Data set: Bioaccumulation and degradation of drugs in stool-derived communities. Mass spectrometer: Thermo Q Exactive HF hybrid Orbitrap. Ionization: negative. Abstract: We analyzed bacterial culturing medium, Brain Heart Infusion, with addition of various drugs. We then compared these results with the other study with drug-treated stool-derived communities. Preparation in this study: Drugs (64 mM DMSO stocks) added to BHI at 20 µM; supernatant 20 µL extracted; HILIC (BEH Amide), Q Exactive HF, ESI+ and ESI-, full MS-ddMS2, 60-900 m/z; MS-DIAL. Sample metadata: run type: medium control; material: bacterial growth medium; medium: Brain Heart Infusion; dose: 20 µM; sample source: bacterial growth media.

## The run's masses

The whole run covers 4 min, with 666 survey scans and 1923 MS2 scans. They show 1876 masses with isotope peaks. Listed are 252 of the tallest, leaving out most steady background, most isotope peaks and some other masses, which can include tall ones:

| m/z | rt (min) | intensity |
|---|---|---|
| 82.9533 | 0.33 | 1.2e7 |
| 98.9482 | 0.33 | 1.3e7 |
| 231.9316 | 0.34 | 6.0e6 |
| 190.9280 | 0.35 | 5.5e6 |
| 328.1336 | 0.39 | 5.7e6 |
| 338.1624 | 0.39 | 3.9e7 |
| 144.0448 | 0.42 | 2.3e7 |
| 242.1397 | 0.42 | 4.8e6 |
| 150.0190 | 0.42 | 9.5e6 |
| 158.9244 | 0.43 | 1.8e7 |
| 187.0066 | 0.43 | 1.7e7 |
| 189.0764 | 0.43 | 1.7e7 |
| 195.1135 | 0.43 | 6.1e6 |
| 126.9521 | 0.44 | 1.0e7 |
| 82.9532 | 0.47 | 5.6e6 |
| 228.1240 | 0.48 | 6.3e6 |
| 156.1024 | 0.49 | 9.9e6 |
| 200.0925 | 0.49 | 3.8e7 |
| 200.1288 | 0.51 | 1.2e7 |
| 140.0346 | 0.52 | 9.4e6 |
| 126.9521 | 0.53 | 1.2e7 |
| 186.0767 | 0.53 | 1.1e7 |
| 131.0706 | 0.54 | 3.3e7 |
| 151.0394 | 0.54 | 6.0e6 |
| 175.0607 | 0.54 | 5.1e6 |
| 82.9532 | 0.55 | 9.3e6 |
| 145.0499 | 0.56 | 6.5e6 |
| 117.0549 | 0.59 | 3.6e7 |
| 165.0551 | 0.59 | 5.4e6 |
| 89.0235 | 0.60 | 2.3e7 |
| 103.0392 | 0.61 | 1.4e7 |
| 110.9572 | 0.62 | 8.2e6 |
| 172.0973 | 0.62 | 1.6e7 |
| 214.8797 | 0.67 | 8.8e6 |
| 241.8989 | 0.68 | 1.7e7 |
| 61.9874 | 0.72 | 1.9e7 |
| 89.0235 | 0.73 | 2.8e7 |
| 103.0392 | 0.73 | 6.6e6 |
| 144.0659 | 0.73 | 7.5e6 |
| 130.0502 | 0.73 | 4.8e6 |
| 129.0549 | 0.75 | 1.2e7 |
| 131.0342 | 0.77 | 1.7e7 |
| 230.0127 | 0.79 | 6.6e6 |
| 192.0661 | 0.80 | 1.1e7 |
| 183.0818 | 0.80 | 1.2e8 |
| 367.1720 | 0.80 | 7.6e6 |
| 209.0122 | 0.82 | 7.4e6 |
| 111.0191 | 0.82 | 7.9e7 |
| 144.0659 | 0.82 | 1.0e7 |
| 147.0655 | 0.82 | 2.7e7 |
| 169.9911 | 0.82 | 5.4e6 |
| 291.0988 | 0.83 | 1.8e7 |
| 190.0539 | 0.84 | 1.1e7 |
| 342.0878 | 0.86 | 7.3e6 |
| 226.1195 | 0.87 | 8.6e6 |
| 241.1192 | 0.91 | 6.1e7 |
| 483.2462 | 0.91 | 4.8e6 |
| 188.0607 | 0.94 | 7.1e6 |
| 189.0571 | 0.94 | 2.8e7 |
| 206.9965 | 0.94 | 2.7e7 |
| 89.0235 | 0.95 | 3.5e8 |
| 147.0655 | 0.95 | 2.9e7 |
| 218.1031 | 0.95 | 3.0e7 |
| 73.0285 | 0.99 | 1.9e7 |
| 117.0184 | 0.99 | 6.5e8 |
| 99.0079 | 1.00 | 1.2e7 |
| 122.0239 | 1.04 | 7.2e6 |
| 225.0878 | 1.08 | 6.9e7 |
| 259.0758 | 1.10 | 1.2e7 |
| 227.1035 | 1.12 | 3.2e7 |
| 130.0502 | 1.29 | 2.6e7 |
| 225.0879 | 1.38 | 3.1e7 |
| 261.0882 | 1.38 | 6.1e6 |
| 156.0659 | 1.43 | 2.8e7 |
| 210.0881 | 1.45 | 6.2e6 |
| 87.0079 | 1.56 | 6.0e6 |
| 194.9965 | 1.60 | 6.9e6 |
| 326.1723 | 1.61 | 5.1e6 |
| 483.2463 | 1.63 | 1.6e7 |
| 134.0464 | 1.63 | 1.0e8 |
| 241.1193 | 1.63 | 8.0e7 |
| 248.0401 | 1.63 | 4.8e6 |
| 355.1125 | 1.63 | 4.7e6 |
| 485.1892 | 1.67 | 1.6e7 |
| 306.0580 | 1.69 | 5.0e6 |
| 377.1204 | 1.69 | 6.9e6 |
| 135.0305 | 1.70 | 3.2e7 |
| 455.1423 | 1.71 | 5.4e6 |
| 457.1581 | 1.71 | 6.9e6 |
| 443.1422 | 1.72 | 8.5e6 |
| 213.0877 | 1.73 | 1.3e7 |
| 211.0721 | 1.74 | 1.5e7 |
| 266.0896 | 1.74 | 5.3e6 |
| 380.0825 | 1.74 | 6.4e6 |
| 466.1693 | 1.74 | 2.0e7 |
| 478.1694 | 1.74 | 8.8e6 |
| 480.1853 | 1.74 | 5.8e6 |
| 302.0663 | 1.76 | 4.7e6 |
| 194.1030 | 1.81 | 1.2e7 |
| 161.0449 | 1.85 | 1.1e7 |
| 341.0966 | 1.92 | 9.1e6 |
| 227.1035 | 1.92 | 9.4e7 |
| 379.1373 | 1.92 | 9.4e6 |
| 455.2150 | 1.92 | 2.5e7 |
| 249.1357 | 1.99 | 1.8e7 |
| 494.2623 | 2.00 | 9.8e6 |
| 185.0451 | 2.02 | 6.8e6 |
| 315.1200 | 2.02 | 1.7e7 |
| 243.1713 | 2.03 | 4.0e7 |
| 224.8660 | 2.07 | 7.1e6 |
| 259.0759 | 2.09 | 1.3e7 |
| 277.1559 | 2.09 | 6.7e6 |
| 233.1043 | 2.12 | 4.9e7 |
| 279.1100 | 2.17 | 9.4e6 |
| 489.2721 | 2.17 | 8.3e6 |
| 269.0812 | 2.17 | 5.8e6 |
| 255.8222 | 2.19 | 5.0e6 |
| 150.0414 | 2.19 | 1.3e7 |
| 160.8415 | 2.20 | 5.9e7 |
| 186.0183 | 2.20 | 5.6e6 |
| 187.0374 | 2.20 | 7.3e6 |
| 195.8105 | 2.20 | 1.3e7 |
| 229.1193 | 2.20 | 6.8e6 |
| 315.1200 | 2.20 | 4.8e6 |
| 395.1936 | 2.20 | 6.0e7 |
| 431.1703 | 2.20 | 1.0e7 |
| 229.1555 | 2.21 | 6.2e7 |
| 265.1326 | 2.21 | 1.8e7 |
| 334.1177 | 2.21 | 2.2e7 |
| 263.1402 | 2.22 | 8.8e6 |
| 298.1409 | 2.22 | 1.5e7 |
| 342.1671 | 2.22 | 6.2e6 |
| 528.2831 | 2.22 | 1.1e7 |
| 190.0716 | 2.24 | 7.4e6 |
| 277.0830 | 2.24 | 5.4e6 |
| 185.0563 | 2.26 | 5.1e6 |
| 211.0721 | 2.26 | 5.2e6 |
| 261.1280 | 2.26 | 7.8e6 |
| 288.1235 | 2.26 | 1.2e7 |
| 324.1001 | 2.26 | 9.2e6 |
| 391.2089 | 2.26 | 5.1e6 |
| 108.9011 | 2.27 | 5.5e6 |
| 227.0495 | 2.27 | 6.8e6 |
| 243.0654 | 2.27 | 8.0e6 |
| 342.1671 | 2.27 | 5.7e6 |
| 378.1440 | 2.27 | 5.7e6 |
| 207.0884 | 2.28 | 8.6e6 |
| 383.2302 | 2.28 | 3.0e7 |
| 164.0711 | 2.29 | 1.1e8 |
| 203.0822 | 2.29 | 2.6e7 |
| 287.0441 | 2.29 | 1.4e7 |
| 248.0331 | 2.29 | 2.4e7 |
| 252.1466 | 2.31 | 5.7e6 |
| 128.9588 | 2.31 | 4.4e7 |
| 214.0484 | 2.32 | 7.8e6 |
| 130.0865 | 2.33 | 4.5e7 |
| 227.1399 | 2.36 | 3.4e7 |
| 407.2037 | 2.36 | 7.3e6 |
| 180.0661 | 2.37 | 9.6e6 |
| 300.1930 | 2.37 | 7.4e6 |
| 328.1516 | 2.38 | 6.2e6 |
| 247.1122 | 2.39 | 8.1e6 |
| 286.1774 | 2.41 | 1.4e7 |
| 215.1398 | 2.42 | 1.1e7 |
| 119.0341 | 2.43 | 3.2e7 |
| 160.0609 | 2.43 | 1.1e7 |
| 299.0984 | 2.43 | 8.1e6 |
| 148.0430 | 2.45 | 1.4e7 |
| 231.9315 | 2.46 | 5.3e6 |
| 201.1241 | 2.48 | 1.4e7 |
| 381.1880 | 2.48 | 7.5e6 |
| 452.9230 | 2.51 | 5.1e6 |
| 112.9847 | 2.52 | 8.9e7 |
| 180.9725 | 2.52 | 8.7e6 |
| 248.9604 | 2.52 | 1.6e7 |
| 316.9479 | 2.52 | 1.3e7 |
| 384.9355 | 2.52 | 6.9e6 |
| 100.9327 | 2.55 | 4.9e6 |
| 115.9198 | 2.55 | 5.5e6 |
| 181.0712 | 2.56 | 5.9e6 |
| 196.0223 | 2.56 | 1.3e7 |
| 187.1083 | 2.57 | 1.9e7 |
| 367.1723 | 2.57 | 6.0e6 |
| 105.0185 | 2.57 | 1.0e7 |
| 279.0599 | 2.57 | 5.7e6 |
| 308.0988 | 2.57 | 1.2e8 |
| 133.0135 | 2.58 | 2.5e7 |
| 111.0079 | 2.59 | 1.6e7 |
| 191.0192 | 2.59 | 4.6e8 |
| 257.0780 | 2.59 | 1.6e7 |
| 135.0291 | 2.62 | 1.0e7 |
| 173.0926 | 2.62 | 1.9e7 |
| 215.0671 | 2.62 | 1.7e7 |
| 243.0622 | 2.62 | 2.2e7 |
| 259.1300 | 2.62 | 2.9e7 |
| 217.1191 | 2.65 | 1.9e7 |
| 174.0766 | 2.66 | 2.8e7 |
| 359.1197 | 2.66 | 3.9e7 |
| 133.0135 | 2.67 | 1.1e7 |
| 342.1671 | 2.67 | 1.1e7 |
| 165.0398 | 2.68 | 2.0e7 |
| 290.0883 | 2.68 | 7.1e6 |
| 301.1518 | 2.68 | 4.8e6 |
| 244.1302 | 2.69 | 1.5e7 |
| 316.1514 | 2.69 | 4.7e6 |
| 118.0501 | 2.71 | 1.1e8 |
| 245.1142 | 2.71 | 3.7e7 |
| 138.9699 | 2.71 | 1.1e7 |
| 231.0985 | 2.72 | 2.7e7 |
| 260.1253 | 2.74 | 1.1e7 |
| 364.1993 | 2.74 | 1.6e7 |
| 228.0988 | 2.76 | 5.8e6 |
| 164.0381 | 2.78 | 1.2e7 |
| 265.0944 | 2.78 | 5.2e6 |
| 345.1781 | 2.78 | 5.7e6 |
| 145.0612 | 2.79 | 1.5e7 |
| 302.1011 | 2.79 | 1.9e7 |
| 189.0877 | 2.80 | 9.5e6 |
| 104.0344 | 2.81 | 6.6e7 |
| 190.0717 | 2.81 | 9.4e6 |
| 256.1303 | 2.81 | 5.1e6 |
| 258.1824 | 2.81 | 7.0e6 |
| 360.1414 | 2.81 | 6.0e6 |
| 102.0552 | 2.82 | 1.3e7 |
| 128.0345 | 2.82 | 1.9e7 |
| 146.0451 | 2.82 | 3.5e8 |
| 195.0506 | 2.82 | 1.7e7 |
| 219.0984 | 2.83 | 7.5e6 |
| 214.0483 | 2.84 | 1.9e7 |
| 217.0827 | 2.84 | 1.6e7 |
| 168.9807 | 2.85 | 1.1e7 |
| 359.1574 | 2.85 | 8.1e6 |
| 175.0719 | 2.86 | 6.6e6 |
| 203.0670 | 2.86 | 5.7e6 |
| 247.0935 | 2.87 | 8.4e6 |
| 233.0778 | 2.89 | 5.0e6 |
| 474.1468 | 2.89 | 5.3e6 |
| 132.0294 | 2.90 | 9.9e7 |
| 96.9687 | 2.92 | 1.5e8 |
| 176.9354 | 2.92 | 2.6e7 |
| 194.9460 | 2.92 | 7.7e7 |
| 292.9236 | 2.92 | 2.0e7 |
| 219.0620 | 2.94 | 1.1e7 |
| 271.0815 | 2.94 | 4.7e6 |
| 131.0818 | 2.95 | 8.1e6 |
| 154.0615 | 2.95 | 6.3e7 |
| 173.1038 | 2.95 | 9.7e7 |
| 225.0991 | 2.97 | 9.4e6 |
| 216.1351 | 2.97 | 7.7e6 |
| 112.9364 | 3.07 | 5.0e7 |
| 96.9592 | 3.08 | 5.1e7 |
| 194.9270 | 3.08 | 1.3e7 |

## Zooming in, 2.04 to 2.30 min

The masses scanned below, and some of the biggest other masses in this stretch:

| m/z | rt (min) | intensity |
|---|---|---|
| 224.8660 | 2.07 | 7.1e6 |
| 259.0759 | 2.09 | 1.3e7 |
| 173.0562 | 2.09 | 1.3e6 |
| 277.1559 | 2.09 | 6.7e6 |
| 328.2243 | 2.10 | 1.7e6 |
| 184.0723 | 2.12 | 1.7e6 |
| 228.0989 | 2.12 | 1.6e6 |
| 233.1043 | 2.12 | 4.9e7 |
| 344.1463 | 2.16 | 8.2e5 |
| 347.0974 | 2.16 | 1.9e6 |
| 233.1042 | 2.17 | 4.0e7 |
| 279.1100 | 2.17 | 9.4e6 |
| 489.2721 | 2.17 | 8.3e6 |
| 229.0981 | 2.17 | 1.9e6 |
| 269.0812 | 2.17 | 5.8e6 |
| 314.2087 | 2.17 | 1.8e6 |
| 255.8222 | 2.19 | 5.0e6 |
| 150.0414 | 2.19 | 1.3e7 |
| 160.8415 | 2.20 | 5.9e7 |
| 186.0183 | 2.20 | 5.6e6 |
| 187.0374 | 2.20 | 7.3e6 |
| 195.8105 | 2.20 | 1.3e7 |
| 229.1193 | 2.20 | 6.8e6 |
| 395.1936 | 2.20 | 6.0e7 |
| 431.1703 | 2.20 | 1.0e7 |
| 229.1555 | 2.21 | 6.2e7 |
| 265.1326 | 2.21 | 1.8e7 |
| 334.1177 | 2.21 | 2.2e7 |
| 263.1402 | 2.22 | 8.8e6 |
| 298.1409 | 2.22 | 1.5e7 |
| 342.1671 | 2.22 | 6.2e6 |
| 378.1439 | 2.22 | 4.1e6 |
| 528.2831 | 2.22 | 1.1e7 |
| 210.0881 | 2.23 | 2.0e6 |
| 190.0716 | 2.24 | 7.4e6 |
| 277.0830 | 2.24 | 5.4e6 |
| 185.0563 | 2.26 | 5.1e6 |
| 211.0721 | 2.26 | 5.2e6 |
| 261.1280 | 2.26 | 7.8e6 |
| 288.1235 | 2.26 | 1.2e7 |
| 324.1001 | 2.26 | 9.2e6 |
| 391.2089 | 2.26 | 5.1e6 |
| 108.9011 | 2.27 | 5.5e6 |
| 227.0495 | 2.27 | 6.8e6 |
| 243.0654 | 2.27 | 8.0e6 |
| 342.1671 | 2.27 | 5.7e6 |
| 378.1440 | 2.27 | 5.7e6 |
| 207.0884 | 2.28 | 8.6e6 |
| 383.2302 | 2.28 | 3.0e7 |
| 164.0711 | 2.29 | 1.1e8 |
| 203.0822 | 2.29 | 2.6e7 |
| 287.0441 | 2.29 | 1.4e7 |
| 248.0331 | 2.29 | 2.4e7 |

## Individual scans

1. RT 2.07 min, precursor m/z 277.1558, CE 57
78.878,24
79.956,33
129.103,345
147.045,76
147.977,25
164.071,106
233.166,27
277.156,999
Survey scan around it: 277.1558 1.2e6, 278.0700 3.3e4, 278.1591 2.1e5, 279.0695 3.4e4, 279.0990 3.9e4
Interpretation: The ion is C15H21N2O3-.
Peaks:
129.103 = C6H13N2O-
147.045 = C9H7O2-
164.071 = C9H10NO2-
233.166 = C14H21N2O-
277.156 = C15H21N2O3- (precursor)

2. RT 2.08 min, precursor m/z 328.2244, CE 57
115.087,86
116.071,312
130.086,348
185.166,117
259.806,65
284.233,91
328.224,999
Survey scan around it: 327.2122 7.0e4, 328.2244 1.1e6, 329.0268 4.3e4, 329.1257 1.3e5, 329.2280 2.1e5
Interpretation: Likely formula C16H31N3O4 ([M-H]-, ion C16H30N3O4-).
Peaks:
115.087 = C5H11N2O-
116.071 = C5H10NO2-
130.086 = C6H12NO2-
185.166 = C10H21N2O-
284.233 = C15H30N3O2-
328.224 = C16H30N3O4- (precursor)
Chance of each structure for C16H31N3O4 [M-H]-:
Val-Ile-Val, CCC(C)C(NC(=O)C(N)C(C)C)C(=O)NC(C(=O)O)C(C)C 0.04
Val-Val-Ile, CCC(C)C(NC(=O)C(NC(=O)C(N)C(C)C)C(C)C)C(=O)O 0.03
Val-Leu-Val, CC(C)CC(NC(=O)C(N)C(C)C)C(=O)NC(C(=O)O)C(C)C 0.03
none of these 0.90

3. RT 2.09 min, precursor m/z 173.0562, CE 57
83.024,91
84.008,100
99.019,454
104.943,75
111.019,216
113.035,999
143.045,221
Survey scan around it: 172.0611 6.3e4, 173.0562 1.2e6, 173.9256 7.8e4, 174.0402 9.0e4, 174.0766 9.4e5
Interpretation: The ion is C6H9N2O4-.
Peaks:
83.024 = C3H3N2O-
84.008 = C3H2NO2-
99.019 = C3H3N2O2-
111.019 = C4H3N2O2-
113.035 = C4H5N2O2-
143.045 = C5H7N2O3-

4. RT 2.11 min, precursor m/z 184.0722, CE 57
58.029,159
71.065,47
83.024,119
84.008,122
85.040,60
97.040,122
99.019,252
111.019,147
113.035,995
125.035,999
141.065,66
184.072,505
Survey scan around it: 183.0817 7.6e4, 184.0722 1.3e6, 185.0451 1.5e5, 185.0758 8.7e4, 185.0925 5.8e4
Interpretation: The ion is C7H10N3O3-.
Peaks:
58.029 = C2H4NO-
83.024 = C3H3N2O-
84.008 = C3H2NO2-
85.040 = C3H5N2O-
97.040 = C4H5N2O-
99.019 = C3H3N2O2-
111.019 = C4H3N2O2-
113.035 = C4H5N2O2-
125.035 = C5H5N2O2-
141.065 = C6H9N2O2-
184.072 = C7H10N3O3- (precursor)

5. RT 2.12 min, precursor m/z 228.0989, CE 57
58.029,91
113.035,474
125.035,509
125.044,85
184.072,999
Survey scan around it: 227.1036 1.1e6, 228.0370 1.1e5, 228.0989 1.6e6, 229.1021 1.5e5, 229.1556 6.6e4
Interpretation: Likely formula C9H15N3O4 ([M-H]-, ion C9H14N3O4-).
Peaks:
58.029 = C2H4NO-
113.035 = C4H5N2O2-
125.035 = C5H5N2O2-
184.072 = C7H10N3O3-
Chance of each structure for C9H15N3O4 [M-H]-:
3-[5-(1-hydroxyethyl)-3,6-dioxopiperazin-2-yl]propanamide, CC(O)C1NC(=O)C(CCC(N)=O)NC1=O (in silico) 0.08
CC1NC(=O)CNC(=O)C(C(C)O)NC1=O (in silico) 0.03
none of these 0.89

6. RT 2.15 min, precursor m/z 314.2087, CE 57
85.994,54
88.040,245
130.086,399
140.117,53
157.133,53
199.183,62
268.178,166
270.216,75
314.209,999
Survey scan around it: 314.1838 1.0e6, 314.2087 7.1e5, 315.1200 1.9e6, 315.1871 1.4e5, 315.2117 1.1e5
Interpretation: Likely formula C15H29N3O4 ([M-H]-, ion C15H28N3O4-).
Peaks:
88.040 = C3H6NO2-
130.086 = C6H12NO2-
140.117 = C7H14N3-
157.133 = C8H17N2O-
270.216 = C14H28N3O2-
314.209 = C15H28N3O4- (precursor)
Chance of each structure for C15H29N3O4 [M-H]-:
Ala-Ile-Ile, CCC(C)C(NC(=O)C(NC(=O)C(C)N)C(C)CC)C(=O)O 0.07
Ala-Leu-Leu, CC(C)CC(NC(=O)C(CC(C)C)NC(=O)C(C)N)C(=O)O 0.06
Ala-Leu-Ile, CCC(C)C(NC(=O)C(CC(C)C)NC(=O)C(C)N)C(=O)O 0.05
Ala-Ile-Leu, CCC(C)C(NC(=O)C(C)N)C(=O)NC(CC(C)C)C(=O)O 0.05
none of these 0.77

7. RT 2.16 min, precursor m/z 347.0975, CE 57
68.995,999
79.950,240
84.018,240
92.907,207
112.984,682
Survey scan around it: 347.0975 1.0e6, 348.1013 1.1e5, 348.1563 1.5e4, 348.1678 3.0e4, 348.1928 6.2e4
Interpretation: The ion is C13H16N4NaO6-. This ion alone may not settle the call.
Peaks:
68.995 = CH2NaO2-
112.984 = C2H2NaO4-

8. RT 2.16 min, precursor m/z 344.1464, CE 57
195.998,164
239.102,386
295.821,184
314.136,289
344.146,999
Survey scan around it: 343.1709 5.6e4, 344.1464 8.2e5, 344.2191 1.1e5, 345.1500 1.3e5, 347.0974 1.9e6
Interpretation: The ion is C14H22N3O7-. This ion alone may not settle the call.
Peaks:
239.102 = C11H15N2O4-
314.136 = C13H20N3O6-
344.146 = C14H22N3O7- (precursor)

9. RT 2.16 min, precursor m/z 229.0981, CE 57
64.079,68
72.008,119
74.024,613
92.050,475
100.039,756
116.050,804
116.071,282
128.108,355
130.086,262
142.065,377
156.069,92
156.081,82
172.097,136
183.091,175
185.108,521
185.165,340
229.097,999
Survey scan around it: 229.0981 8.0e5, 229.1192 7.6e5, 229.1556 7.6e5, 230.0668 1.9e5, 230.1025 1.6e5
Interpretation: [M-H]- of C13H14N2O2. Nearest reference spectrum Tetrahydroharman-3-carboxylic acid, C1c2c([nH]c3ccccc23)C(C)NC1C(=O)O; the fit is partial, so an isomer is as likely.
Peaks:
72.008 = C2H2NO2-
74.024 = C2H4NO2-
92.050 = C6H6N-
100.039 = C4H6NO2-
116.050 = C8H6N-
142.065 = C10H8N-
156.081 = C11H10N-
183.091 = C12H11N2-
185.108 = C12H13N2-
229.097 = C13H13N2O2- (precursor)

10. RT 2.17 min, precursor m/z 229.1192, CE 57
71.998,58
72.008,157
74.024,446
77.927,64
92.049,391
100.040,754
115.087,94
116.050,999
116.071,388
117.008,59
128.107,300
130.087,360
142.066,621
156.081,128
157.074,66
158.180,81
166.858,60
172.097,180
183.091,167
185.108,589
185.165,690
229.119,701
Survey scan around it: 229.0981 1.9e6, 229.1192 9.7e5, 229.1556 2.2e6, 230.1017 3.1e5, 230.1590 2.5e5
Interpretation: Likely formula C10H18N2O4 ([M-H]-, ion C10H17N2O4-). Class: Carboxylic acids and derivatives.
Peaks:
72.008 = C2H2NO2-
74.024 = C2H4NO2-
92.049 = C6H6N-
100.040 = C4H6NO2-
115.087 = C5H11N2O-
116.050 = C8H6N-
116.071 = C5H10NO2-
128.107 = C7H14NO-
130.087 = C6H12NO2-
157.074 = C10H9N2-
172.097 = C8H14NO3-
229.119 = C10H17N2O4- (precursor)

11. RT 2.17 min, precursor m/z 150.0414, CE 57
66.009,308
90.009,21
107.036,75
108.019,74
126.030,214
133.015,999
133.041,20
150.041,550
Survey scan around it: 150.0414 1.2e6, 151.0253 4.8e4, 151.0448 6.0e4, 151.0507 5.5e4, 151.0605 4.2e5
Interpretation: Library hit: guanine; C5H5N5O; [M-H]-; c12[nH]cnc1c(O)nc(=N)[nH]2. Stereochemistry is not determined.
Peaks:
90.009 = C4N3-
107.036 = C4H3N4-
108.019 = C4H2N3O-
150.041 = C5H4N5O- (precursor)

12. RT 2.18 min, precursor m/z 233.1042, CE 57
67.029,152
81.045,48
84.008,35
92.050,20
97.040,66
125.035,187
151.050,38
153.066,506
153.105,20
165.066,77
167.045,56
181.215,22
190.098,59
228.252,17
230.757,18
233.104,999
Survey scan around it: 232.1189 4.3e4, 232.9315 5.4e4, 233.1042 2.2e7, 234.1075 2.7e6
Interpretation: [M-H]- of C11H14N4O2. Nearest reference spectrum Cyclo(his-pro), O=C1NC(Cc2cnc[nH]2)C(=O)N2CCCC12; the fit is partial, so an isomer is as likely.
Peaks:
67.029 = C3H3N2-
81.045 = C4H5N2-
84.008 = C3H2NO2-
97.040 = C4H5N2O-
125.035 = C5H5N2O2-
151.050 = C7H7N2O2-
153.066 = C7H9N2O2-
165.066 = C8H9N2O2-
190.098 = C10H12N3O-
233.104 = C11H13N4O2- (precursor)

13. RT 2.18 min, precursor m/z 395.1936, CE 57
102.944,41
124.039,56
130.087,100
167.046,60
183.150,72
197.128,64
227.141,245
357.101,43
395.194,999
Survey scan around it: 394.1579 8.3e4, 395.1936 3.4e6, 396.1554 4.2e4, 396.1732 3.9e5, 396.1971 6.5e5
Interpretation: The ion is C18H27N4O6-.
Peaks:
124.039 = C6H6NO2-
130.087 = C6H12NO2-
167.046 = C7H7N2O3-
183.150 = C10H19N2O-
197.128 = C10H17N2O2-
395.194 = C18H27N4O6- (precursor)

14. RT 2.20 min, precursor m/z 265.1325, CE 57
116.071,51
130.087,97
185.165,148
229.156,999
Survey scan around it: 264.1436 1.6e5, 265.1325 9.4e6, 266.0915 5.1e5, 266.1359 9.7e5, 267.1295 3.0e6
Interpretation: Likely formula C11H22N2O3 ([M+Cl]-, ion C11H22ClN2O3-).
Peaks:
116.071 = C5H10NO2-
130.087 = C6H12NO2-
185.165 = C10H21N2O-
229.156 = C11H21N2O3-
Chance of each structure for C11H22N2O3 [M+Cl]-:
Valylleucine, CC(C)CC(NC(=O)C(N)C(C)C)C(=O)O 0.27
ValylIsoleucine, CCC(C)C(NC(=O)C(N)C(C)C)C(=O)O 0.14
Leucylvaline, CC(C)CC(N)C(=O)NC(C(=O)O)C(C)C 0.04
none of these 0.55

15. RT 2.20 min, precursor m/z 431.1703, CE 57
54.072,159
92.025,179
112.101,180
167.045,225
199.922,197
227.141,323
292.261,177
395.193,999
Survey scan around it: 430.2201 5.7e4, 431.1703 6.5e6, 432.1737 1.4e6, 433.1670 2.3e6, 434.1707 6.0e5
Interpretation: Likely formula C18H28N4O6 ([M+Cl]-, ion C18H28ClN4O6-). This ion alone may not settle the call.
Peaks:
92.025 = C4H2N3-
167.045 = C7H7N2O3-
395.193 = C18H27N4O6-

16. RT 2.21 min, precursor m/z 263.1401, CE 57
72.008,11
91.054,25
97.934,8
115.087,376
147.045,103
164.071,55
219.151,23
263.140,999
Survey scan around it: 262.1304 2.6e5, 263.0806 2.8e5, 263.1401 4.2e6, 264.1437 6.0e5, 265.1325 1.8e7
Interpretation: [M-H]-, C14H20N2O3, CC(C)C(N)C(=O)NC(Cc1ccccc1)C(=O)O, Valylphenylalanine [level 2] No standard was run, so an isomer is possible.
Peaks:
91.054 = C7H7- (*Cc1ccccc1)
115.087 = C5H11N2O- (*NC(=O)C(N)C(C)C)
147.045 = C9H7O2- (*C(Cc1ccccc1)C(=O)O)
164.071 = C9H10NO2- (*NC(Cc1ccccc1)C(=O)O)
219.151 = C13H19N2O-
263.140 = C14H19N2O3- (precursor)

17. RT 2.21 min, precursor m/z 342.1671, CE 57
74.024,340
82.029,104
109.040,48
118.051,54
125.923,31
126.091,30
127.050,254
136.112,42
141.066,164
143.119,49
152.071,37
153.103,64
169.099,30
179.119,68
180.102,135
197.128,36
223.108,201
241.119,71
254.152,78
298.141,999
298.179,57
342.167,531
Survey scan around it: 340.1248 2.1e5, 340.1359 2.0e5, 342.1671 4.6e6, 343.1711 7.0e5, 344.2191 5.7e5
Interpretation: Likely formula C15H25N3O6 ([M-H]-, ion C15H24N3O6-).
Peaks:
74.024 = C2H4NO2-
82.029 = C4H4NO-
109.040 = C5H5N2O-
118.051 = C4H8NO3-
127.050 = C5H7N2O2-
136.112 = C9H14N-
141.066 = C6H9N2O2-
143.119 = C7H15N2O-
153.103 = C8H13N2O-
179.119 = C10H15N2O-
180.102 = C10H14NO2-
223.108 = C11H15N2O3-
241.119 = C11H17N2O4-
298.141 = C13H20N3O5-
342.167 = C15H24N3O6- (precursor)
Chance of each structure for C15H25N3O6 [M-H]-:
CC(C)CC(NC(=O)C1CCC(=O)N1)C(=O)NC(C(=O)O)C(C)O (in silico) 0.06
CCC(C)C(NC(=O)C1CCC(=O)N1)C(=O)NC(C(=O)O)C(C)O (in silico) 0.05
none of these 0.89

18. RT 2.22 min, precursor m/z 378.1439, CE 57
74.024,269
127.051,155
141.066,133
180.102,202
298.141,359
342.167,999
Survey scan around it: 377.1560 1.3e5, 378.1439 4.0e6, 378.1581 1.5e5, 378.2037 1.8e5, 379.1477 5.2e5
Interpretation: Elutes with scan 17, and the two masses fit one molecule, C15H25N3O6, as [M-H]- there and [M+Cl]- here. The ion is then C15H25ClN3O6-.
Peaks:
74.024 = C2H4NO2-
127.051 = C5H7N2O2-
141.066 = C6H9N2O2-
180.102 = C10H14NO2-
342.167 = C15H24N3O6-

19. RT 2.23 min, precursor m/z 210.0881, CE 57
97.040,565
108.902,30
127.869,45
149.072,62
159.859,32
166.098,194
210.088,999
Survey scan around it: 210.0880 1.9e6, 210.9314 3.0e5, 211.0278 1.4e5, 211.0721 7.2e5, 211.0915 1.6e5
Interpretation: The ion is C9H12N3O3-.
Peaks:
97.040 = C4H5N2O-
149.072 = C8H9N2O-
166.098 = C8H12N3O-
210.088 = C9H12N3O3- (precursor)

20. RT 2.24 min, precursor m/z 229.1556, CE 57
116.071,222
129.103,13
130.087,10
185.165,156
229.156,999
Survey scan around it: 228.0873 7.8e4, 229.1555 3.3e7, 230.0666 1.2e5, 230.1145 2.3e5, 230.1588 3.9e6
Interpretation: Appears at about the same time as scan 14, and the two masses fit one molecule, C11H22N2O3, as [M+Cl]- there and [M-H]- here. That would make the ion C11H21N2O3-.
Peaks:
116.071 = C5H10NO2-
129.103 = C6H13N2O-
130.087 = C6H12NO2-
185.165 = C10H21N2O-
229.156 = C11H21N2O3- (precursor)
Chance of each structure for C11H22N2O3 [M-H]-:
Leucylvaline, CC(C)CC(N)C(=O)NC(C(=O)O)C(C)C 0.27
H-Ile-Val-OH, CCC(C)C(N)C(=O)NC(C(=O)O)C(C)C 0.12
none of these 0.61

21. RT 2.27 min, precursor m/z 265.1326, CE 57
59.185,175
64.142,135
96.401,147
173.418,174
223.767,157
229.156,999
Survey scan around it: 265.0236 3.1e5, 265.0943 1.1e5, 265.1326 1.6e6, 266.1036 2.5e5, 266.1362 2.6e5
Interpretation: Likely formula C11H22N2O3 ([M+Cl]-, ion C11H22ClN2O3-). Class: Carboxylic acids and derivatives. This ion alone may not settle the call.
Peaks:
229.156 = C11H21N2O3-

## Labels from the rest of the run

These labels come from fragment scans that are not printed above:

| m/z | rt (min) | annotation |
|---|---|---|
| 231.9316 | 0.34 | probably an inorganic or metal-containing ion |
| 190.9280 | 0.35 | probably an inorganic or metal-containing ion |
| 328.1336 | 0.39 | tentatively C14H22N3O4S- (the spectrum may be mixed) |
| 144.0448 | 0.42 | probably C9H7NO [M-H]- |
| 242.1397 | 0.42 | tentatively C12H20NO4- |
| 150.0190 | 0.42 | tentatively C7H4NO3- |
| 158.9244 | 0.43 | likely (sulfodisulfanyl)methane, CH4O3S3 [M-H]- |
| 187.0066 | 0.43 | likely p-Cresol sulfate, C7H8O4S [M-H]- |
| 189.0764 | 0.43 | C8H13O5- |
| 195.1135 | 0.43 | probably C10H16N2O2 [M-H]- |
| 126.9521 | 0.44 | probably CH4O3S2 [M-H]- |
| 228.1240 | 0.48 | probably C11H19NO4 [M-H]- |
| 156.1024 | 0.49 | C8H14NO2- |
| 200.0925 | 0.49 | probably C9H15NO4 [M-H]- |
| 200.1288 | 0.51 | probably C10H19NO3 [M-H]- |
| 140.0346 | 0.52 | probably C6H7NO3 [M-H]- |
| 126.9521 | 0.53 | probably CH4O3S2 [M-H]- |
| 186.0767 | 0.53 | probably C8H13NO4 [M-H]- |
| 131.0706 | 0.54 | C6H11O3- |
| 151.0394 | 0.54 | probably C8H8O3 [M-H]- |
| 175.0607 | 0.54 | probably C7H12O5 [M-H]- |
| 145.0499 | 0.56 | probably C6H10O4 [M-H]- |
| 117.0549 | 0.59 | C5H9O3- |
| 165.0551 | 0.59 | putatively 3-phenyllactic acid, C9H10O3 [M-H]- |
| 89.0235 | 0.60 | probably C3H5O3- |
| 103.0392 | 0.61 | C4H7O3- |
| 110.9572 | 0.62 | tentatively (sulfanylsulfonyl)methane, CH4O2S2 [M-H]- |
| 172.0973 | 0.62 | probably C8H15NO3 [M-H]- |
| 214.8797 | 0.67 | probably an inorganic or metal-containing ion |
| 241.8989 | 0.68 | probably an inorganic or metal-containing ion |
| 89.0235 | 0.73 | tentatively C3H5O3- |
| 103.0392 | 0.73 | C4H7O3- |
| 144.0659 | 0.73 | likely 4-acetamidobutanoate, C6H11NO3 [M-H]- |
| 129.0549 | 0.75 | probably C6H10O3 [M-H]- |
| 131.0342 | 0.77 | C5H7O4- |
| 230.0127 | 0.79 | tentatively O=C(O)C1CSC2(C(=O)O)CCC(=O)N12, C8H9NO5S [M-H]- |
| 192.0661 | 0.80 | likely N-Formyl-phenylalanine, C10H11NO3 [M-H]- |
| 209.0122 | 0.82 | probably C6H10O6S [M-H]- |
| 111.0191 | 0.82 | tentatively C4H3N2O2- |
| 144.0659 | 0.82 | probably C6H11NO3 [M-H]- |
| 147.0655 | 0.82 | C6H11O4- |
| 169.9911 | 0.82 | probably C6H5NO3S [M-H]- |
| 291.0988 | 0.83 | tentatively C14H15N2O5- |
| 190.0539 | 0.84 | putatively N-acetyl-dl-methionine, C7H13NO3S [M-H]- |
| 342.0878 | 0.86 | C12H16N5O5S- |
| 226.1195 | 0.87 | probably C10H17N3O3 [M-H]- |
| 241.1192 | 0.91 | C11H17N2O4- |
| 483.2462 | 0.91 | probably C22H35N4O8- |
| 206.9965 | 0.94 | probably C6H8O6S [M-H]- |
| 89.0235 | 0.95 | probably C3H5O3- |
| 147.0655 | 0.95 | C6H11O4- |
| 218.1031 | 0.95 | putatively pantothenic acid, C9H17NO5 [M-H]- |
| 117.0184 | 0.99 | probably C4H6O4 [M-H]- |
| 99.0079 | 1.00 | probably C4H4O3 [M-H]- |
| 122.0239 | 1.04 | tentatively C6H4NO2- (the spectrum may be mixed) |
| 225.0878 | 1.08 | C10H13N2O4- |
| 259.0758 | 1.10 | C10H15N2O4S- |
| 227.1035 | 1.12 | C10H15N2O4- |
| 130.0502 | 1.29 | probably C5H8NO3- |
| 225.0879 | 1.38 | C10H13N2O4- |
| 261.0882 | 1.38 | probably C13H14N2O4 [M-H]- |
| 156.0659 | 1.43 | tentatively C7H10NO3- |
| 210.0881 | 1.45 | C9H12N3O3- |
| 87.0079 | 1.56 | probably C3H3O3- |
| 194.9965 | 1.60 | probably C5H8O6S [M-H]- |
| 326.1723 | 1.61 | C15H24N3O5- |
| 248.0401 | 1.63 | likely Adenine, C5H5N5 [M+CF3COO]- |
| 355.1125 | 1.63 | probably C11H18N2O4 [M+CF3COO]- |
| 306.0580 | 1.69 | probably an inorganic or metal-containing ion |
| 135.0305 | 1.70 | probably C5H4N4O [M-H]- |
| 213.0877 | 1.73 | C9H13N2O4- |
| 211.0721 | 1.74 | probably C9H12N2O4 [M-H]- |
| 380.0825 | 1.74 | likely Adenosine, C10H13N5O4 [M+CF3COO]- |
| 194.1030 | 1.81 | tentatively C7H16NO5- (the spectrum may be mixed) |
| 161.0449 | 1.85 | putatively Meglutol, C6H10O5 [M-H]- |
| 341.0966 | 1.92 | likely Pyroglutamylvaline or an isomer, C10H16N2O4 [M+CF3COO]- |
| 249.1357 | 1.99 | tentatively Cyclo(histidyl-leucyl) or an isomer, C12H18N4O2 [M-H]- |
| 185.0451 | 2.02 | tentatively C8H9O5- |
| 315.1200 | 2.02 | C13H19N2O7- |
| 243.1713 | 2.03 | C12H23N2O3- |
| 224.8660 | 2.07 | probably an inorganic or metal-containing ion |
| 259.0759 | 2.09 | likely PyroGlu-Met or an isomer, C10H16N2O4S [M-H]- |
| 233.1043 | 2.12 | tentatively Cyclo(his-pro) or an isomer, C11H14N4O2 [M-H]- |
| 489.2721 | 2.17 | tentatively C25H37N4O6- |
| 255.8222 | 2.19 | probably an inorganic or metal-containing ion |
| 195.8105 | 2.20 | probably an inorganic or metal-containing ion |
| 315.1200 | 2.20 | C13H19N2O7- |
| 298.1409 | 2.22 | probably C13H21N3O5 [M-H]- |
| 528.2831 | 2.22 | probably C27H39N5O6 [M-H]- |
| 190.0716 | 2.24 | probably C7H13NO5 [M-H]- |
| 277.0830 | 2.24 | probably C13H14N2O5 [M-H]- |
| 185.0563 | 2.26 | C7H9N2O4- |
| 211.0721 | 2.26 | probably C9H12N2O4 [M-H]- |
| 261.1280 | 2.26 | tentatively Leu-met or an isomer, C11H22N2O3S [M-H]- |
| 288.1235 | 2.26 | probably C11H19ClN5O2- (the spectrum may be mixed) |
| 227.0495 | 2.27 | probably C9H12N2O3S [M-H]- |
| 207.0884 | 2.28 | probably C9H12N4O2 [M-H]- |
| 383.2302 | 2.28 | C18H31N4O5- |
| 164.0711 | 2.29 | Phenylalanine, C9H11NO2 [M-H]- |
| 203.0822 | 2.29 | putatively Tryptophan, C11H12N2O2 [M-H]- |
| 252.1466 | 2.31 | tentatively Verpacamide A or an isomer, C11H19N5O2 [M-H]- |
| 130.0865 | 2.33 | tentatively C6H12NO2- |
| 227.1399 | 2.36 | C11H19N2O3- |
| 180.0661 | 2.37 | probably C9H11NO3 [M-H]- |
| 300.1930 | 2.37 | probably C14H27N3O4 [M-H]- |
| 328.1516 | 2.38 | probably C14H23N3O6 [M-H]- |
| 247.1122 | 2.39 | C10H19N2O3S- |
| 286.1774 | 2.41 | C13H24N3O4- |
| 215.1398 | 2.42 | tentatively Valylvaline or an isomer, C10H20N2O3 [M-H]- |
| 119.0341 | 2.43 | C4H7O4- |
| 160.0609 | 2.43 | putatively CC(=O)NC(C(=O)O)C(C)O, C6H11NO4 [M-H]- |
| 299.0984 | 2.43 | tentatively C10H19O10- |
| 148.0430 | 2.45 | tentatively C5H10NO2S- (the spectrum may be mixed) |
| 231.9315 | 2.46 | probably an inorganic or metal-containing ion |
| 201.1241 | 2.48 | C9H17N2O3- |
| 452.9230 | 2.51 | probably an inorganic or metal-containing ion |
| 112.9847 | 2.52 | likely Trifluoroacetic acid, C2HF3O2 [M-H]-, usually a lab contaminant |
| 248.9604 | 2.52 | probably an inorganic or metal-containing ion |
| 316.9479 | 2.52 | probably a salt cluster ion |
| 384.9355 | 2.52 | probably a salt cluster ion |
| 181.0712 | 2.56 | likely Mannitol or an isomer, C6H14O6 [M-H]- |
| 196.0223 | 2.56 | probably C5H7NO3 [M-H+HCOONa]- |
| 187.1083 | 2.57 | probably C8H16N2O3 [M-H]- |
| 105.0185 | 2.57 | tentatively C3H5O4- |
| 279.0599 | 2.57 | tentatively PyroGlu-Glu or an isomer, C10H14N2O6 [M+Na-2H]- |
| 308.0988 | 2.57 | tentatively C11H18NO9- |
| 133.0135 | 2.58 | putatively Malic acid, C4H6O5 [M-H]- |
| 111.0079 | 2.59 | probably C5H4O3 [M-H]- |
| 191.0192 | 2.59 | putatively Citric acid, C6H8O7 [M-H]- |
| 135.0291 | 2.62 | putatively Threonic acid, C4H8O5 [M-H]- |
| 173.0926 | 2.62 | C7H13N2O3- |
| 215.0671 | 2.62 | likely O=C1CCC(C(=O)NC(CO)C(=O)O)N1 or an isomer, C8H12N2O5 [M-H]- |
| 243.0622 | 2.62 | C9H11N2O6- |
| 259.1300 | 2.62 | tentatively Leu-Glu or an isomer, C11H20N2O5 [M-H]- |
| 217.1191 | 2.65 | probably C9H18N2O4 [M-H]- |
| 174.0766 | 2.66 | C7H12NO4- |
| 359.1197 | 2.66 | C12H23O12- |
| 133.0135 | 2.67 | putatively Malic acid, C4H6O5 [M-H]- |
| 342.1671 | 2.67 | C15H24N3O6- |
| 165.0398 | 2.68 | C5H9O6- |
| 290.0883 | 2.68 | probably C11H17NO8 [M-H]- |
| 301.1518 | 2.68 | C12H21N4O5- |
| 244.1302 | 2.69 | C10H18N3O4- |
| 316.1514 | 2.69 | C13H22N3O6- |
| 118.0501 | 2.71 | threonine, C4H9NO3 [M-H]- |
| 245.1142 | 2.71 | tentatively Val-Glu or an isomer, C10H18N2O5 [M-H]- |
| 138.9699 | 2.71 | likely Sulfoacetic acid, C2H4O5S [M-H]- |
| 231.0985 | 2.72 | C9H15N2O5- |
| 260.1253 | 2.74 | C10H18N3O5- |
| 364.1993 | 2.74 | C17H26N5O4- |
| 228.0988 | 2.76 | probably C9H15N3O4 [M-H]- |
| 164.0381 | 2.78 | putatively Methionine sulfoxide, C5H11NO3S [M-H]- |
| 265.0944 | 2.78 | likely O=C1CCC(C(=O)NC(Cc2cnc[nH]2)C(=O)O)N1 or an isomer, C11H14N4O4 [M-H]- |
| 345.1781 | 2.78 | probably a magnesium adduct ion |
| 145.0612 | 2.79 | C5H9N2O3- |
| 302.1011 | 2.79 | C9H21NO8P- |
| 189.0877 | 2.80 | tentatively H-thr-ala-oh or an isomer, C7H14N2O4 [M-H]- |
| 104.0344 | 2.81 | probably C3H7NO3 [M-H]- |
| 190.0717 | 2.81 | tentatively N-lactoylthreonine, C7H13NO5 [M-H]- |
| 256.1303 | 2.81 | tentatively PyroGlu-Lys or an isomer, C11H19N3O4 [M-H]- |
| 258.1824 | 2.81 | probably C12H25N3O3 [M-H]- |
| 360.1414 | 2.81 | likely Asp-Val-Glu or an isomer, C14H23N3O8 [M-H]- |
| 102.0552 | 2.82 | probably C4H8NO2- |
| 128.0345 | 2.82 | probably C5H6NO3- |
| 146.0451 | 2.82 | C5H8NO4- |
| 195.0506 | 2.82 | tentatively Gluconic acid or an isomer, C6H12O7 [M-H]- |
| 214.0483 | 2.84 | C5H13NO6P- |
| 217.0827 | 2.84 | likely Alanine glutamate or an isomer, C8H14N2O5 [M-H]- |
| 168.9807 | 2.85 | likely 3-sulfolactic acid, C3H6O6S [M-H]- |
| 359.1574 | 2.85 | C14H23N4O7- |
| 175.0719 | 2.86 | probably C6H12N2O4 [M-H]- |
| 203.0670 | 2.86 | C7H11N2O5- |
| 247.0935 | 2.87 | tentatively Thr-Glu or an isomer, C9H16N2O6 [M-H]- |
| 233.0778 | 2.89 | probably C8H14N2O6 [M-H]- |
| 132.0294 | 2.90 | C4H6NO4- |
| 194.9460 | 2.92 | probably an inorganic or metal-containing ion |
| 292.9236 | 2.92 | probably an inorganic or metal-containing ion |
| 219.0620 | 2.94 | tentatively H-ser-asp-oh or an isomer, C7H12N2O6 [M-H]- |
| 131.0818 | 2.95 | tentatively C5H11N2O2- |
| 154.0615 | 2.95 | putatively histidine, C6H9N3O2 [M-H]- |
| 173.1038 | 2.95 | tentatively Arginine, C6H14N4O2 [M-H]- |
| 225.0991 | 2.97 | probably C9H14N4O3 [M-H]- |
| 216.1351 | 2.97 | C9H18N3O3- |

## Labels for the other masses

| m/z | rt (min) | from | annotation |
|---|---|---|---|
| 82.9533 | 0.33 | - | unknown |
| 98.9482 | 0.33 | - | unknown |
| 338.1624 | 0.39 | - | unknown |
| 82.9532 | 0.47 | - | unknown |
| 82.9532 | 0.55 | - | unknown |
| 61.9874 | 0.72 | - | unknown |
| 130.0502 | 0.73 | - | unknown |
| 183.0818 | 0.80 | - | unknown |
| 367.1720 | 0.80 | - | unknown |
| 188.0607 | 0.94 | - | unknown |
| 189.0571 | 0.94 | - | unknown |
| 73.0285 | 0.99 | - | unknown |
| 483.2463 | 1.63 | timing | probably [2M-H]- of the molecule that gives 355.1125 (C11H18N2O4) |
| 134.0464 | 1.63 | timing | probably [M-H]- of the molecule that gives 248.0401 (likely Adenine) |
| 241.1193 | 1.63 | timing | probably [M-H]- of the molecule that gives 355.1125 (C11H18N2O4) |
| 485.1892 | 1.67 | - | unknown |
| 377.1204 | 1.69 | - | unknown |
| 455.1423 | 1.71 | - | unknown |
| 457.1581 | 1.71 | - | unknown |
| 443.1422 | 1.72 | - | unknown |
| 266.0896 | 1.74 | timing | probably [M-H]- of the molecule that gives 380.0825 (likely Adenosine) |
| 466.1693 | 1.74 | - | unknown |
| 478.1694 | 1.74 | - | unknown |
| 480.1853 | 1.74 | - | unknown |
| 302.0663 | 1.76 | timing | probably [M+Cl]- of the molecule that gives 380.0825 (likely Adenosine) |
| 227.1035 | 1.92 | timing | probably [M-H]- of the molecule that gives 341.0966 (likely Pyroglutamylvaline or an isomer) |
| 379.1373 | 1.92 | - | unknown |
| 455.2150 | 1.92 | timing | probably [2M-H]- of the molecule that gives 341.0966 (likely Pyroglutamylvaline or an isomer) |
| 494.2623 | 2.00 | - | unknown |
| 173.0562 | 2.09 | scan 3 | C6H9N2O4- |
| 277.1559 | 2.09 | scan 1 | C15H21N2O3- |
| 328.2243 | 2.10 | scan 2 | probably C16H31N3O4 [M-H]- |
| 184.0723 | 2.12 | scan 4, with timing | C7H10N3O3-, probably an in-source fragment of the molecule that gives 228.0989 (C9H15N3O4) |
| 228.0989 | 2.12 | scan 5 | probably C9H15N3O4 [M-H]- |
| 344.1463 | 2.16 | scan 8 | probably C14H22N3O7- |
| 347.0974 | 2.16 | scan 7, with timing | probably C13H16N4NaO6-, though it may just be [M+CF3COO]- of the molecule that gives 233.1042 (tentatively Cyclo(his-pro) or an isomer) |
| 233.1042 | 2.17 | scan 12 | tentatively Cyclo(his-pro) or an isomer, C11H14N4O2 [M-H]- |
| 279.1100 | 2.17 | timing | probably [M+HCOO]- of the molecule that gives 233.1042 (tentatively Cyclo(his-pro) or an isomer) |
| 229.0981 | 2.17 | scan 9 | tentatively Tetrahydroharman-3-carboxylic acid or an isomer, C13H14N2O2 [M-H]- |
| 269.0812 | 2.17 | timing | probably [M+Cl]- of the molecule that gives 233.1042 (tentatively Cyclo(his-pro) or an isomer) |
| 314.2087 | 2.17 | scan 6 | probably C15H29N3O4 [M-H]- |
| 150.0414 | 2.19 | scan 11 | putatively guanine, C5H5N5O [M-H]- |
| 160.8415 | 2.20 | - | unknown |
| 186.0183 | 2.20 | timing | probably [M+Cl]- of the molecule that gives 150.0414 (putatively guanine) |
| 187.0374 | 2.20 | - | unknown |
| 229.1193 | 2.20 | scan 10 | probably C10H18N2O4 [M-H]- |
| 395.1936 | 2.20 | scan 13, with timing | probably [M-H]- of the molecule that gives 431.1703 (C18H28N4O6) |
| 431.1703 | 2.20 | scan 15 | probably C18H28N4O6 [M+Cl]- |
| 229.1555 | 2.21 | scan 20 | probably C11H22N2O3 [M-H]- |
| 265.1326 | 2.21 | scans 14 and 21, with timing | probably [M+Cl]- of the molecule that gives 229.1555 (C11H22N2O3) |
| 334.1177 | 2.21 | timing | probably [M+Cl]- of the molecule that gives 298.1409 (C13H21N3O5) |
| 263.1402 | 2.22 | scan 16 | putatively Valylphenylalanine, C14H20N2O3 [M-H]- |
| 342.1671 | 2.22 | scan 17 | probably C15H25N3O6 [M-H]- |
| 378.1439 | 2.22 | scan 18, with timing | probably [M+Cl]- of the molecule that gives 342.1671 (C15H25N3O6) |
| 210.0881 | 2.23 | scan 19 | C9H12N3O3- |
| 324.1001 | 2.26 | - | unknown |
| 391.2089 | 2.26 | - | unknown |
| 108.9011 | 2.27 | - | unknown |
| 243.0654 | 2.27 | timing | probably [M+Cl]- of the molecule that gives 207.0884 (C9H12N4O2) |
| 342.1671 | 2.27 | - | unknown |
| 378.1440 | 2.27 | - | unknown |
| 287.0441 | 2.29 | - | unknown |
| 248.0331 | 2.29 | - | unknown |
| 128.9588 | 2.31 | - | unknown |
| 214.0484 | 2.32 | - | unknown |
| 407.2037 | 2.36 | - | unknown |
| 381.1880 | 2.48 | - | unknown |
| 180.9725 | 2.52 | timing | probably [M-H+HCOONa]- of the molecule that gives 112.9847 (likely Trifluoroacetic acid), usually a lab contaminant |
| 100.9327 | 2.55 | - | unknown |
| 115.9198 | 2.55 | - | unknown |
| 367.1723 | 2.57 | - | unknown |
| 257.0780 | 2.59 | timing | probably [M-H]- of the molecule that gives 279.0599 (tentatively PyroGlu-Glu or an isomer) |
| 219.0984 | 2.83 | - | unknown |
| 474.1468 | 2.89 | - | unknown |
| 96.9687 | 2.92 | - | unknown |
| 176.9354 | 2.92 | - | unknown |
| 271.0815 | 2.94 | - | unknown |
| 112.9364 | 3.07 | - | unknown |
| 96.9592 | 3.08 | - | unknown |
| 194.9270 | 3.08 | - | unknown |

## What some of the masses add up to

- At 1.63 min, 2 masses probably come from one molecule, likely Adenine (C5H5N5): 248.0401 [M+CF3COO]- and 134.0464 [M-H]-.
- At 1.63 min, 3 masses probably come from one molecule, C11H18N2O4: 355.1125 [M+CF3COO]-, 241.1193 [M-H]- and 483.2463 [2M-H]-.
- At 1.74 min, 3 masses probably come from one molecule, likely Adenosine (C10H13N5O4): 380.0825 [M+CF3COO]-, 266.0896 [M-H]- and 302.0663 [M+Cl]-.
- At 1.92 min, 3 masses probably come from one molecule, likely Pyroglutamylvaline or an isomer (C10H16N2O4): 341.0966 [M+CF3COO]-, 227.1035 [M-H]- and 455.2150 [2M-H]-.
- At 2.12 min, 2 masses probably come from one molecule, C9H15N3O4: 228.0989 [M-H]- and 184.0723 fragment.
- At 2.17 min, 3 masses probably come from one molecule, tentatively Cyclo(his-pro) or an isomer (C11H14N4O2): 233.1042 [M-H]-, 279.1100 [M+HCOO]- and 269.0812 [M+Cl]-.
- At 2.19 min, 2 masses probably come from one molecule, putatively guanine (C5H5N5O): 150.0414 [M-H]- and 186.0183 [M+Cl]-.
- At 2.20 min, 2 masses probably come from one molecule, C18H28N4O6: 431.1703 [M+Cl]- and 395.1936 [M-H]-.
- At 2.21 min, 2 masses probably come from one molecule, C11H22N2O3: 229.1555 [M-H]- and 265.1326 [M+Cl]-.
- At 2.22 min, 2 masses probably come from one molecule, C15H25N3O6: 342.1671 [M-H]- and 378.1439 [M+Cl]-.
- At 2.22 min, 2 masses probably come from one molecule, C13H21N3O5: 298.1409 [M-H]- and 334.1177 [M+Cl]-.
- At 2.28 min, 2 masses probably come from one molecule, C9H12N4O2: 207.0884 [M-H]- and 243.0654 [M+Cl]-.
- At 2.52 min, 2 masses probably come from one molecule, likely Trifluoroacetic acid (C2HF3O2), usually a lab contaminant: 112.9847 [M-H]- and 180.9725 [M-H+HCOONa]-.
- At 2.57 min, 2 masses probably come from one molecule, tentatively PyroGlu-Glu or an isomer (C10H14N2O6): 279.0599 [M+Na-2H]- and 257.0780 [M-H]-.